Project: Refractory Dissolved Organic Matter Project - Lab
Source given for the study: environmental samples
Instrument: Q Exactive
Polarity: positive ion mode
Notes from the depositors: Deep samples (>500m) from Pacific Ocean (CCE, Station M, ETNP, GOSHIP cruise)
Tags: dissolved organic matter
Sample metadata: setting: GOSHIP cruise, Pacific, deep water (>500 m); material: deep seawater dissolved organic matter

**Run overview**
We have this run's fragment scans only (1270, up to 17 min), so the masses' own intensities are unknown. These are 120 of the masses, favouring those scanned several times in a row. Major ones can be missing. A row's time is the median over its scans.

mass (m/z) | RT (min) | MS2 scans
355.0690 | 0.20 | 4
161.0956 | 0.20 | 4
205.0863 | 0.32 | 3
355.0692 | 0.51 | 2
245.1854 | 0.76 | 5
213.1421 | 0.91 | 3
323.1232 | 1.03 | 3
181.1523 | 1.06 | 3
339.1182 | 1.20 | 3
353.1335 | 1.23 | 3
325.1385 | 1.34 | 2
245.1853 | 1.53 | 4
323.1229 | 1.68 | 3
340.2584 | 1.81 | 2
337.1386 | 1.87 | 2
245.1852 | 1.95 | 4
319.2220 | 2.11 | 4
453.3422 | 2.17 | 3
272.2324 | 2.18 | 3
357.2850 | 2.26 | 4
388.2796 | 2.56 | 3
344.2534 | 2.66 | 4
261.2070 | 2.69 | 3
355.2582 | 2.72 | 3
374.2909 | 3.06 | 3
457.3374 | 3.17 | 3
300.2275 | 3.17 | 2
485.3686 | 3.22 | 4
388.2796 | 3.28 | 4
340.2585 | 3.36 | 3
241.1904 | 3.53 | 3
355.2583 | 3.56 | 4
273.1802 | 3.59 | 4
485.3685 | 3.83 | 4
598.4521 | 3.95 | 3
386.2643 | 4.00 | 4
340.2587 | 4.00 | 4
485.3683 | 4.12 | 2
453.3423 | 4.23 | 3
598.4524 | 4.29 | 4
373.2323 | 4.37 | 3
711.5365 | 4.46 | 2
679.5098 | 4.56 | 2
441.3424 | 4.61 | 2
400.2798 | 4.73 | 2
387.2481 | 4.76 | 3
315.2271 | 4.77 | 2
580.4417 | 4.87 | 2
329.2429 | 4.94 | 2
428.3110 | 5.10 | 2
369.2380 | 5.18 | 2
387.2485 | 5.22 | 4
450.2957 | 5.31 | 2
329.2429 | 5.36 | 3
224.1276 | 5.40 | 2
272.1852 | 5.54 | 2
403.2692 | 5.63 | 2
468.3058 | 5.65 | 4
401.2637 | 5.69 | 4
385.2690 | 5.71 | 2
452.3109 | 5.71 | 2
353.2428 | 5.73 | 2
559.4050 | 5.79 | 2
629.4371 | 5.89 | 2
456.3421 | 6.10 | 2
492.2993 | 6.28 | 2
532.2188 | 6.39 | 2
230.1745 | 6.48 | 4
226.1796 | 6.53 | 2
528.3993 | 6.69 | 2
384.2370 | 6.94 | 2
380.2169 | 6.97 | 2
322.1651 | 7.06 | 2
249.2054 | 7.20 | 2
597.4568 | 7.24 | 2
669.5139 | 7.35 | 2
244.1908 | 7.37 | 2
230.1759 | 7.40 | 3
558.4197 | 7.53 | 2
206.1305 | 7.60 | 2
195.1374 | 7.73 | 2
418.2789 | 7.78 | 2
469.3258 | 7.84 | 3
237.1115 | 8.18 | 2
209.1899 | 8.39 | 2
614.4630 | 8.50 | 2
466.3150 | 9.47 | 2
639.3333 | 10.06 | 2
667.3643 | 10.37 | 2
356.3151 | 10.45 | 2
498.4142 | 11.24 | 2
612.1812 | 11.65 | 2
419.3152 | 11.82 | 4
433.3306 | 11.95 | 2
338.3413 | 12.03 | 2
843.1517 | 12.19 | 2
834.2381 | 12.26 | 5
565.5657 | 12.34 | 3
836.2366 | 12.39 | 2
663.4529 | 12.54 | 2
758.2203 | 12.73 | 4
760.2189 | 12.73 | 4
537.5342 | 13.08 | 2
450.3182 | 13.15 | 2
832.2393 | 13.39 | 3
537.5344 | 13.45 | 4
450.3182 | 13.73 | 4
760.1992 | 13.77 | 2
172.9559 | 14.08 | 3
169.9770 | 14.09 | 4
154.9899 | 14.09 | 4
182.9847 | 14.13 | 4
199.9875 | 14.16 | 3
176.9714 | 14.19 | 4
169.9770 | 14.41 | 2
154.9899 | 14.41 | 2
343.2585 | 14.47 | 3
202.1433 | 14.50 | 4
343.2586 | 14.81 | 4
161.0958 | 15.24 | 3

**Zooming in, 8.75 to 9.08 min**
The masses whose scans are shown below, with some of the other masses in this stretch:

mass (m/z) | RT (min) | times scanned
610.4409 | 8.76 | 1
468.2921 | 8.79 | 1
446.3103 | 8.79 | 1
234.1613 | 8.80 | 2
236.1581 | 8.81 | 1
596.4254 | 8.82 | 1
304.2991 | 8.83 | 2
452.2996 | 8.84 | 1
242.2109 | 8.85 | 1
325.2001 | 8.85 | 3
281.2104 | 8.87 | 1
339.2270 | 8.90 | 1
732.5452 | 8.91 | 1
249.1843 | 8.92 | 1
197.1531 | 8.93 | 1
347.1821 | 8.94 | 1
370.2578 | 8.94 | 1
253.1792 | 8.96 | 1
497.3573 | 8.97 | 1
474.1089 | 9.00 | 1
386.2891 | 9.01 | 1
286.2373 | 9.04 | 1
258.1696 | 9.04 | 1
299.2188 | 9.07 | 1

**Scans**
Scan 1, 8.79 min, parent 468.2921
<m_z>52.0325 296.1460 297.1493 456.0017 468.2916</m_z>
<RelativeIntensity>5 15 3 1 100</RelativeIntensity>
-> Composition C23H43NNaO7+; not identified further. Estimated probability 0.90.
Annotated peaks: m/z 468.2916 C23H43NNaO7+ (precursor); m/z 296.1460 C13H23NNaO5+

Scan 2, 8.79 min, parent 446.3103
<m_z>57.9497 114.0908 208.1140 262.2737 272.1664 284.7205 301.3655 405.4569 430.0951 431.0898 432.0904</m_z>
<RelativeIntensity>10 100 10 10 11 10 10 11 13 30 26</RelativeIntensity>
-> Ion formula probably C23H44NO7+. Another ion of the same compound would help confirm this.

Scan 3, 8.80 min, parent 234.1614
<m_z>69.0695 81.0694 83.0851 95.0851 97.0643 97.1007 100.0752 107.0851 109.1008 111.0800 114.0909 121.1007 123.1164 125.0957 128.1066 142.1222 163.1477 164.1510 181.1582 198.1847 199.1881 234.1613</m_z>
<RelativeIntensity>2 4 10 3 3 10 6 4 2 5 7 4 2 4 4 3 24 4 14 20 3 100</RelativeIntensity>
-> Ion formula probably C12H25ClNO+. Estimated probability 0.79.
Annotated peaks: m/z 234.1613 C12H25ClNO+ (precursor); m/z 198.1847 C12H24NO+ (HCl lost); m/z 142.1222 C8H16NO+ (C4H9Cl lost); m/z 128.1066 C7H14NO+; m/z 125.0957 C8H13O+; m/z 123.1164 C9H15+; m/z 121.1007 C9H13+; m/z 114.0909 C6H12NO+; m/z 111.0800 C7H11O+; m/z 109.1008 C8H13+; m/z 107.0851 C8H11+; m/z 100.0752 C5H10NO+; m/z 97.1007 C7H13+; m/z 97.0643 C6H9O+; m/z 95.0851 C7H11+; m/z 83.0851 C6H11+; m/z 81.0694 C6H9+; m/z 69.0695 C5H9+

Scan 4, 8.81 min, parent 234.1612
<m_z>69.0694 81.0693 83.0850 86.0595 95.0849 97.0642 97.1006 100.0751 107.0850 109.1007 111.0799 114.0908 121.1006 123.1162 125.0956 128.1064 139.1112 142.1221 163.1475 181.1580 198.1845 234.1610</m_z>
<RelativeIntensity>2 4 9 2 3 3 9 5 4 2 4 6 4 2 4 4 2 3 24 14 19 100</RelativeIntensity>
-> Ion formula probably C12H25ClNO+. Estimated probability 0.79.
Annotated peaks: m/z 234.1610 C12H25ClNO+ (precursor); m/z 198.1845 C12H24NO+ (HCl lost); m/z 142.1221 C8H16NO+ (C4H9Cl lost); m/z 128.1064 C7H14NO+; m/z 125.0956 C8H13O+; m/z 123.1162 C9H15+; m/z 121.1006 C9H13+; m/z 114.0908 C6H12NO+; m/z 111.0799 C7H11O+; m/z 109.1007 C8H13+; m/z 107.0850 C8H11+; m/z 100.0751 C5H10NO+; m/z 97.1006 C7H13+; m/z 97.0642 C6H9O+; m/z 95.0849 C7H11+; m/z 86.0595 C4H8NO+; m/z 83.0850 C6H11+; m/z 81.0693 C6H9+; m/z 69.0694 C5H9+

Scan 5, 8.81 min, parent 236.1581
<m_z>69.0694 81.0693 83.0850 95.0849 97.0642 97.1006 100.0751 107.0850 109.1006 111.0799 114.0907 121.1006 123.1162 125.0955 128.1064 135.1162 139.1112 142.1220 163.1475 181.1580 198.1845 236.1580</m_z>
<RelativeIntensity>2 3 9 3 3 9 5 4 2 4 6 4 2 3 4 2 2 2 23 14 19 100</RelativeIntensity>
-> Ion formula probably C12H25ClNO+. What was isolated is the M+2 isotope of that ion. Estimated probability 0.70.

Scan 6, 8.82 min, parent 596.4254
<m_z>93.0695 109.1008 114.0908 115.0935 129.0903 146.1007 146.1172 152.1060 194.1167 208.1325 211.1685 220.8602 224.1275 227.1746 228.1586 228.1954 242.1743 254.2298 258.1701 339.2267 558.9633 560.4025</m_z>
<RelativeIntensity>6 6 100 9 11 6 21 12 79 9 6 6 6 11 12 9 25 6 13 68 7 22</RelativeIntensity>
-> Neutral losses: 2 H2O to 560.4025. Tentative formulas, best first: C32H58N3O7+ 0.67. If C32H58N3O7+: assigned ions: 560.4025 C32H54N3O5+, 339.2267 C18H31N2O4+, 242.1743 C13H24NO3+, 228.1954 C13H26NO2+, 228.1586 C12H22NO3+, 227.1746 C12H23N2O2+, 224.1275 C12H18NO3+, 211.1685 C13H23O2+, 208.1325 C12H18NO2+, 194.1167 C11H16NO2+, 152.1060 C9H14NO+, 146.1172 C7H16NO2+, 129.0903 C7H13O2+, 114.0908 C6H12NO+, 109.1008 C8H13+, 93.0695 C7H9+. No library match.

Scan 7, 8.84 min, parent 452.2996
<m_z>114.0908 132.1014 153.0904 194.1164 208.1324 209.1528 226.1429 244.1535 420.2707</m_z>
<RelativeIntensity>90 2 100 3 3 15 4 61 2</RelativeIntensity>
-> Precursor ion composition C25H42NO6+; no structure assigned.
Annotated peaks: m/z 244.1535 C12H22NO4+; m/z 226.1429 C12H20NO3+; m/z 209.1528 C13H21O2+; m/z 153.0904 C9H13O2+; m/z 114.0908 C6H12NO+

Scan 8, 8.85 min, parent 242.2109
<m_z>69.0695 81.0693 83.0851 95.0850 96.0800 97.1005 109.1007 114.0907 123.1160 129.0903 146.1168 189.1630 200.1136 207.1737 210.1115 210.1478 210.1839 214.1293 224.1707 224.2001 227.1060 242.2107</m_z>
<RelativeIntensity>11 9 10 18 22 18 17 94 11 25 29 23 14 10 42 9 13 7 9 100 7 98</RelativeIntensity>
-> Ion C14H28NO2+, likely [M+H]+ of C14H27NO2; structure open. Estimated probability 0.83.
Annotated peaks: m/z 242.2107 C14H28NO2+ (precursor); m/z 224.2001 C14H26NO+ (H2O lost); m/z 210.1839 C13H24NO+ (CH4O lost); m/z 207.1737 C14H23O+ (H2O + NH3 lost); m/z 189.1630 C14H21+ (2 H2O + NH3 lost); m/z 146.1168 C7H16NO2+ (C7H12 lost); m/z 129.0903 C7H13O2+; m/z 123.1160 C9H15+; m/z 114.0907 C6H12NO+; m/z 109.1007 C8H13+; m/z 97.1005 C7H13+; m/z 96.0800 C6H10N+; m/z 95.0850 C7H11+; m/z 83.0851 C6H11+; m/z 81.0693 C6H9+; m/z 69.0695 C5H9+

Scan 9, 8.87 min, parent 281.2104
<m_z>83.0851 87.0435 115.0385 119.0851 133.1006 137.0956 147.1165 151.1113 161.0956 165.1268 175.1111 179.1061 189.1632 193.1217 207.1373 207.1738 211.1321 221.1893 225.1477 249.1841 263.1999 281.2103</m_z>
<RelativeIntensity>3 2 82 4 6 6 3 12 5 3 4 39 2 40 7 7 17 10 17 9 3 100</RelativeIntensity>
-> Composition C17H29O3+; not identified further. Estimated probability 0.96.
Annotated peaks: m/z 281.2103 C17H29O3+ (precursor); m/z 249.1841 C16H25O2+ (CH4O lost); m/z 225.1477 C13H21O3+ (C4H8 lost); m/z 221.1893 C15H25O+ (C2H4O2 lost); m/z 211.1321 C12H19O3+ (C5H10 lost); m/z 207.1738 C14H23O+ (C3H6O2 lost); m/z 207.1373 C13H19O2+ (C4H10O lost); m/z 193.1217 C12H17O2+ (C5H12O lost); m/z 179.1061 C11H15O2+; m/z 151.1113 C10H15O+; m/z 137.0956 C9H13O+; m/z 133.1006 C10H13+; m/z 119.0851 C9H11+; m/z 115.0385 C5H7O3+; m/z 83.0851 C6H11+

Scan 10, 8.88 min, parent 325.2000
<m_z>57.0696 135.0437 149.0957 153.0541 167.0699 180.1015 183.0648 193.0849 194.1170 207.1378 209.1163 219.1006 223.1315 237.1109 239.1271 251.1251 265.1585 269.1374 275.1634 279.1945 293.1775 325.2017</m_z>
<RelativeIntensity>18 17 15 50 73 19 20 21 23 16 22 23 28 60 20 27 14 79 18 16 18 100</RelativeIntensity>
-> Neutral losses: CH2O2 to 279.1945, C4H8 to 269.1374. Low-mass fragments fit 167.0699 C9H11O3+, 153.0541 C8H9O3+, 149.0957 C10H13O+, 57.0696 C4H9+. No formula scored well. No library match.

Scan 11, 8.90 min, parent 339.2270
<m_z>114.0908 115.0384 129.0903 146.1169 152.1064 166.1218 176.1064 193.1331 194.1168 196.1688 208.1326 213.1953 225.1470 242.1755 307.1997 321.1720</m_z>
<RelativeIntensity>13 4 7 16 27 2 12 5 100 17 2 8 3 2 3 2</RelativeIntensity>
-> Ion C18H31N2O4+, likely [M+H]+ of C18H30N2O4; structure open. Estimated probability 0.92.
Annotated peaks: m/z 213.1953 C12H25N2O+; m/z 196.1688 C12H22NO+; m/z 194.1168 C11H16NO2+; m/z 193.1331 C11H17N2O+; m/z 176.1064 C11H14NO+; m/z 152.1064 C9H14NO+; m/z 146.1169 C7H16NO2+; m/z 129.0903 C7H13O2+; m/z 114.0908 C6H12NO+

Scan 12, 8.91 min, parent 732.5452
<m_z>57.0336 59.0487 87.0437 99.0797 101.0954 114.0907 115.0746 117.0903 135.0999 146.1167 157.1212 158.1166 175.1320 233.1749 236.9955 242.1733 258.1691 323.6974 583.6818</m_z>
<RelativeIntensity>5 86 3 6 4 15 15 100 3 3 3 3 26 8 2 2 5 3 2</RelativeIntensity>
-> PPG (12), CC(O)COC(C)COC(C)COC(C)COC(C)COC(C)COC(C)COC(C)COC(C)COC(C)COC(C)COC(C)CO; C36H74O13, [M+NH4]+. No standard was run. Estimated probability 0.92. Class: Organooxygen compounds.
Possible structures for C36H74O13 [M+NH4]+ (probability): PPG (12), CC(O)COC(C)COC(C)COC(C)COC(C)COC(C)COC(C)COC(C)COC(C)COC(C)COC(C)COC(C)CO: 92%; none of these: 8%
Annotated peaks: m/z 258.1691 C13H24NO4+; m/z 175.1320 C9H19O3+; m/z 117.0903 C6H13O2+; m/z 115.0746 C6H11O2+; m/z 101.0954 C6H13O+; m/z 99.0797 C6H11O+; m/z 59.0487 C3H7O+; m/z 57.0336 C3H5O+

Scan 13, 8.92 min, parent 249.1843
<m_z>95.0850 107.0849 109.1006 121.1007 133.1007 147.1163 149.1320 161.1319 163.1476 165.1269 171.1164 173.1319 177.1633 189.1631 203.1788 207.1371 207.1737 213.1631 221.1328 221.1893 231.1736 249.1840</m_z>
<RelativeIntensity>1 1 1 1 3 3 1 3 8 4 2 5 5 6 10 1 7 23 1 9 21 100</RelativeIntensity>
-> Composition C16H25O2+; not identified further. Estimated probability 1.00.
Annotated peaks: m/z 249.1840 C16H25O2+ (precursor); m/z 231.1736 C16H23O+ (H2O lost); m/z 221.1893 C15H25O+ (CO lost); m/z 213.1631 C16H21+ (2 H2O lost); m/z 207.1737 C14H23O+ (C2H2O lost); m/z 207.1371 C13H19O2+ (C3H6 lost); m/z 203.1788 C15H23+ (CH2O2 lost); m/z 189.1631 C14H21+ (C2H4O2 lost); m/z 177.1633 C13H21+ (C3H4O2 lost); m/z 173.1319 C13H17+ (C3H8O2 lost); m/z 171.1164 C13H15+; m/z 165.1269 C11H17O+ (C5H8O lost); m/z 163.1476 C12H19+ (C4H6O2 lost); m/z 161.1319 C12H17+ (C4H8O2 lost); m/z 149.1320 C11H17+; m/z 147.1163 C11H15+; m/z 133.1007 C10H13+; m/z 121.1007 C9H13+; m/z 109.1006 C8H13+; m/z 107.0849 C8H11+; m/z 95.0850 C7H11+

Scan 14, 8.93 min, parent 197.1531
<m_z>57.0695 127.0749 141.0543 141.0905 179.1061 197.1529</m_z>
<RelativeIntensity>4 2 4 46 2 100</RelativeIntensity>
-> Ion C12H21O2+, likely [M+H]+ of C12H20O2; structure open. Estimated probability 0.90.
Annotated peaks: m/z 197.1529 C12H21O2+ (precursor); m/z 141.0905 C8H13O2+ (C4H8 lost); m/z 57.0695 C4H9+

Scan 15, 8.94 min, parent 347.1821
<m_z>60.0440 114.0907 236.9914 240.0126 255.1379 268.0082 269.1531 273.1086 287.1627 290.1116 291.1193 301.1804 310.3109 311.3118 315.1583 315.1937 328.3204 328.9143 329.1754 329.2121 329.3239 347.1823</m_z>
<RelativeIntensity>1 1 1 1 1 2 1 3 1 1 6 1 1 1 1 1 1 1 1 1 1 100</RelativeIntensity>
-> Ion formula probably C18H28NaO5+.

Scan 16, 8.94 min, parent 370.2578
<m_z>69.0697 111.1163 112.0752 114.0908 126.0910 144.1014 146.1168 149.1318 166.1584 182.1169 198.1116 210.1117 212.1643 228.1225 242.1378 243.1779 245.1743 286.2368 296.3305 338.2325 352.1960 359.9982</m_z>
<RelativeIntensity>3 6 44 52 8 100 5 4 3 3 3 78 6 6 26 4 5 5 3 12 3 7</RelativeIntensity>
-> Ion C20H36NO5+, likely [M+H]+ of C20H35NO5; structure open. Estimated probability 0.83.
Annotated peaks: m/z 338.2325 C19H32NO4+ (CH4O lost); m/z 286.2368 C16H32NO3+ (C4H4O2 lost); m/z 245.1743 C13H25O4+; m/z 242.1378 C12H20NO4+; m/z 228.1225 C11H18NO4+; m/z 212.1643 C12H22NO2+; m/z 210.1117 C11H16NO3+; m/z 146.1168 C7H16NO2+; m/z 144.1014 C7H14NO2+; m/z 126.0910 C7H12NO+; m/z 114.0908 C6H12NO+; m/z 112.0752 C6H10NO+; m/z 111.1163 C8H15+

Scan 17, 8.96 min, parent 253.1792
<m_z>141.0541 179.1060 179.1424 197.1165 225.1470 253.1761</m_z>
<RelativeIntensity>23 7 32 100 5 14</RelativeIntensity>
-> Ion C15H25O3+, likely [M+H]+ of C15H24O3; structure open. Estimated probability 0.95.
Annotated peaks: m/z 253.1761 C15H25O3+ (precursor); m/z 225.1470 C13H21O3+ (C2H4 lost); m/z 197.1165 C11H17O3+ (C4H8 lost); m/z 179.1424 C12H19O+ (C3H6O2 lost); m/z 179.1060 C11H15O2+ (C4H10O lost); m/z 141.0541 C7H9O3+

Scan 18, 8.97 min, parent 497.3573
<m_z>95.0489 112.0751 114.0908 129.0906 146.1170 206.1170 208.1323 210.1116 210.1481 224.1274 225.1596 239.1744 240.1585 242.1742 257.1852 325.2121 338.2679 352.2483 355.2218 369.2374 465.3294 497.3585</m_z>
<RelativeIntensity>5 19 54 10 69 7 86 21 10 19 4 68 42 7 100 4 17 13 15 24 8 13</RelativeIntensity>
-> Ion formula probably C27H49N2O6+. Estimated probability 0.82.
Annotated peaks: m/z 497.3585 C27H49N2O6+ (precursor); m/z 465.3294 C26H45N2O5+ (CH4O lost); m/z 369.2374 C19H33N2O5+; m/z 355.2218 C18H31N2O5+; m/z 352.2483 C20H34NO4+; m/z 338.2679 C20H36NO3+; m/z 325.2121 C17H29N2O4+; m/z 257.1852 C13H25N2O3+; m/z 242.1742 C13H24NO3+; m/z 240.1585 C13H22NO3+; m/z 239.1744 C13H23N2O2+; m/z 225.1596 C12H21N2O2+; m/z 224.1274 C12H18NO3+; m/z 210.1481 C12H20NO2+; m/z 210.1116 C11H16NO3+; m/z 208.1323 C12H18NO2+; m/z 206.1170 C12H16NO2+; m/z 146.1170 C7H16NO2+; m/z 129.0906 C7H13O2+; m/z 114.0908 C6H12NO+; m/z 112.0751 C6H10NO+; m/z 95.0489 C6H7O+

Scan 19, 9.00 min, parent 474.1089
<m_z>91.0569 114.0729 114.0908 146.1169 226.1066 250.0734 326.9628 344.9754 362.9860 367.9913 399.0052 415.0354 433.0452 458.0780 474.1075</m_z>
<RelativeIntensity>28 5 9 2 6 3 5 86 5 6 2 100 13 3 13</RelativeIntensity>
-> Neutral losses: C3H9N to 415.0354. Low-mass fragments fit 114.0908 C6H12NO+. No formula scored well. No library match.

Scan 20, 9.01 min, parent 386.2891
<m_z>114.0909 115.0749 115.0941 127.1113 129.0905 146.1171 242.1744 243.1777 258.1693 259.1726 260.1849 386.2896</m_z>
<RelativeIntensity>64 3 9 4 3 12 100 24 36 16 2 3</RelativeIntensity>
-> Ion C21H40NO5+, likely [M+H]+ of C21H39NO5; structure open. Estimated probability 0.82.
Annotated peaks: m/z 386.2896 C21H40NO5+ (precursor); m/z 258.1693 C13H24NO4+; m/z 242.1744 C13H24NO3+; m/z 146.1171 C7H16NO2+; m/z 127.1113 C8H15O+; m/z 114.0909 C6H12NO+

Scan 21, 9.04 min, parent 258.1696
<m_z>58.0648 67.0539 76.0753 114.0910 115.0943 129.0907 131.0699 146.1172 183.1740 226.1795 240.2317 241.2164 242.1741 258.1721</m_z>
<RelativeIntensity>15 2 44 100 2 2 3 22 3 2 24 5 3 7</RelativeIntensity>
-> Ion formula probably C13H24NO4+. Estimated probability 0.52.
Annotated peaks: m/z 146.1172 C7H16NO2+; m/z 114.0910 C6H12NO+; m/z 76.0753 C3H10NO+; m/z 58.0648 C3H8N+

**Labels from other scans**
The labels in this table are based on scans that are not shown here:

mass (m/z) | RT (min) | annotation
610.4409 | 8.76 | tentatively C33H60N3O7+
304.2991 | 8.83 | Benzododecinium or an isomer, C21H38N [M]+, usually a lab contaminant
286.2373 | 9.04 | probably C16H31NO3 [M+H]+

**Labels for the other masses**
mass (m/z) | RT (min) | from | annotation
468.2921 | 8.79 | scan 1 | C23H43NNaO7+
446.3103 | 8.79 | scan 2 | tentatively C23H44NO7+
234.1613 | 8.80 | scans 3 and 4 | tentatively C12H25ClNO+
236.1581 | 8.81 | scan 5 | perhaps an isotope peak of C12H25ClNO+
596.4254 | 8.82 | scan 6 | unassigned
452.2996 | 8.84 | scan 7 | C25H42NO6+
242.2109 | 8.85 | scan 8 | probably C14H27NO2 [M+H]+
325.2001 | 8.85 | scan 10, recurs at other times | unassigned (perhaps background, or a peak's tail)
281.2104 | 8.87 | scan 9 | C17H29O3+
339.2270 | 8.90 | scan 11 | probably C18H30N2O4 [M+H]+
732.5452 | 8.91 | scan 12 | PPG (12), C36H74O13 [M+NH4]+, usually a lab contaminant
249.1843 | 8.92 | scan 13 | C16H25O2+
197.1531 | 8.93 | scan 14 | probably C12H20O2 [M+H]+
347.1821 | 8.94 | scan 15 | tentatively C18H28NaO5+
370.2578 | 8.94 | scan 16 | probably C20H35NO5 [M+H]+
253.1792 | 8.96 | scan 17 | probably C15H24O3 [M+H]+
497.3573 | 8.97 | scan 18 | tentatively C27H49N2O6+
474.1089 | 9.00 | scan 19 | unassigned
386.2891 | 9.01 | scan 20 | probably C21H39NO5 [M+H]+
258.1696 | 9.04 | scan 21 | tentatively C13H24NO4+
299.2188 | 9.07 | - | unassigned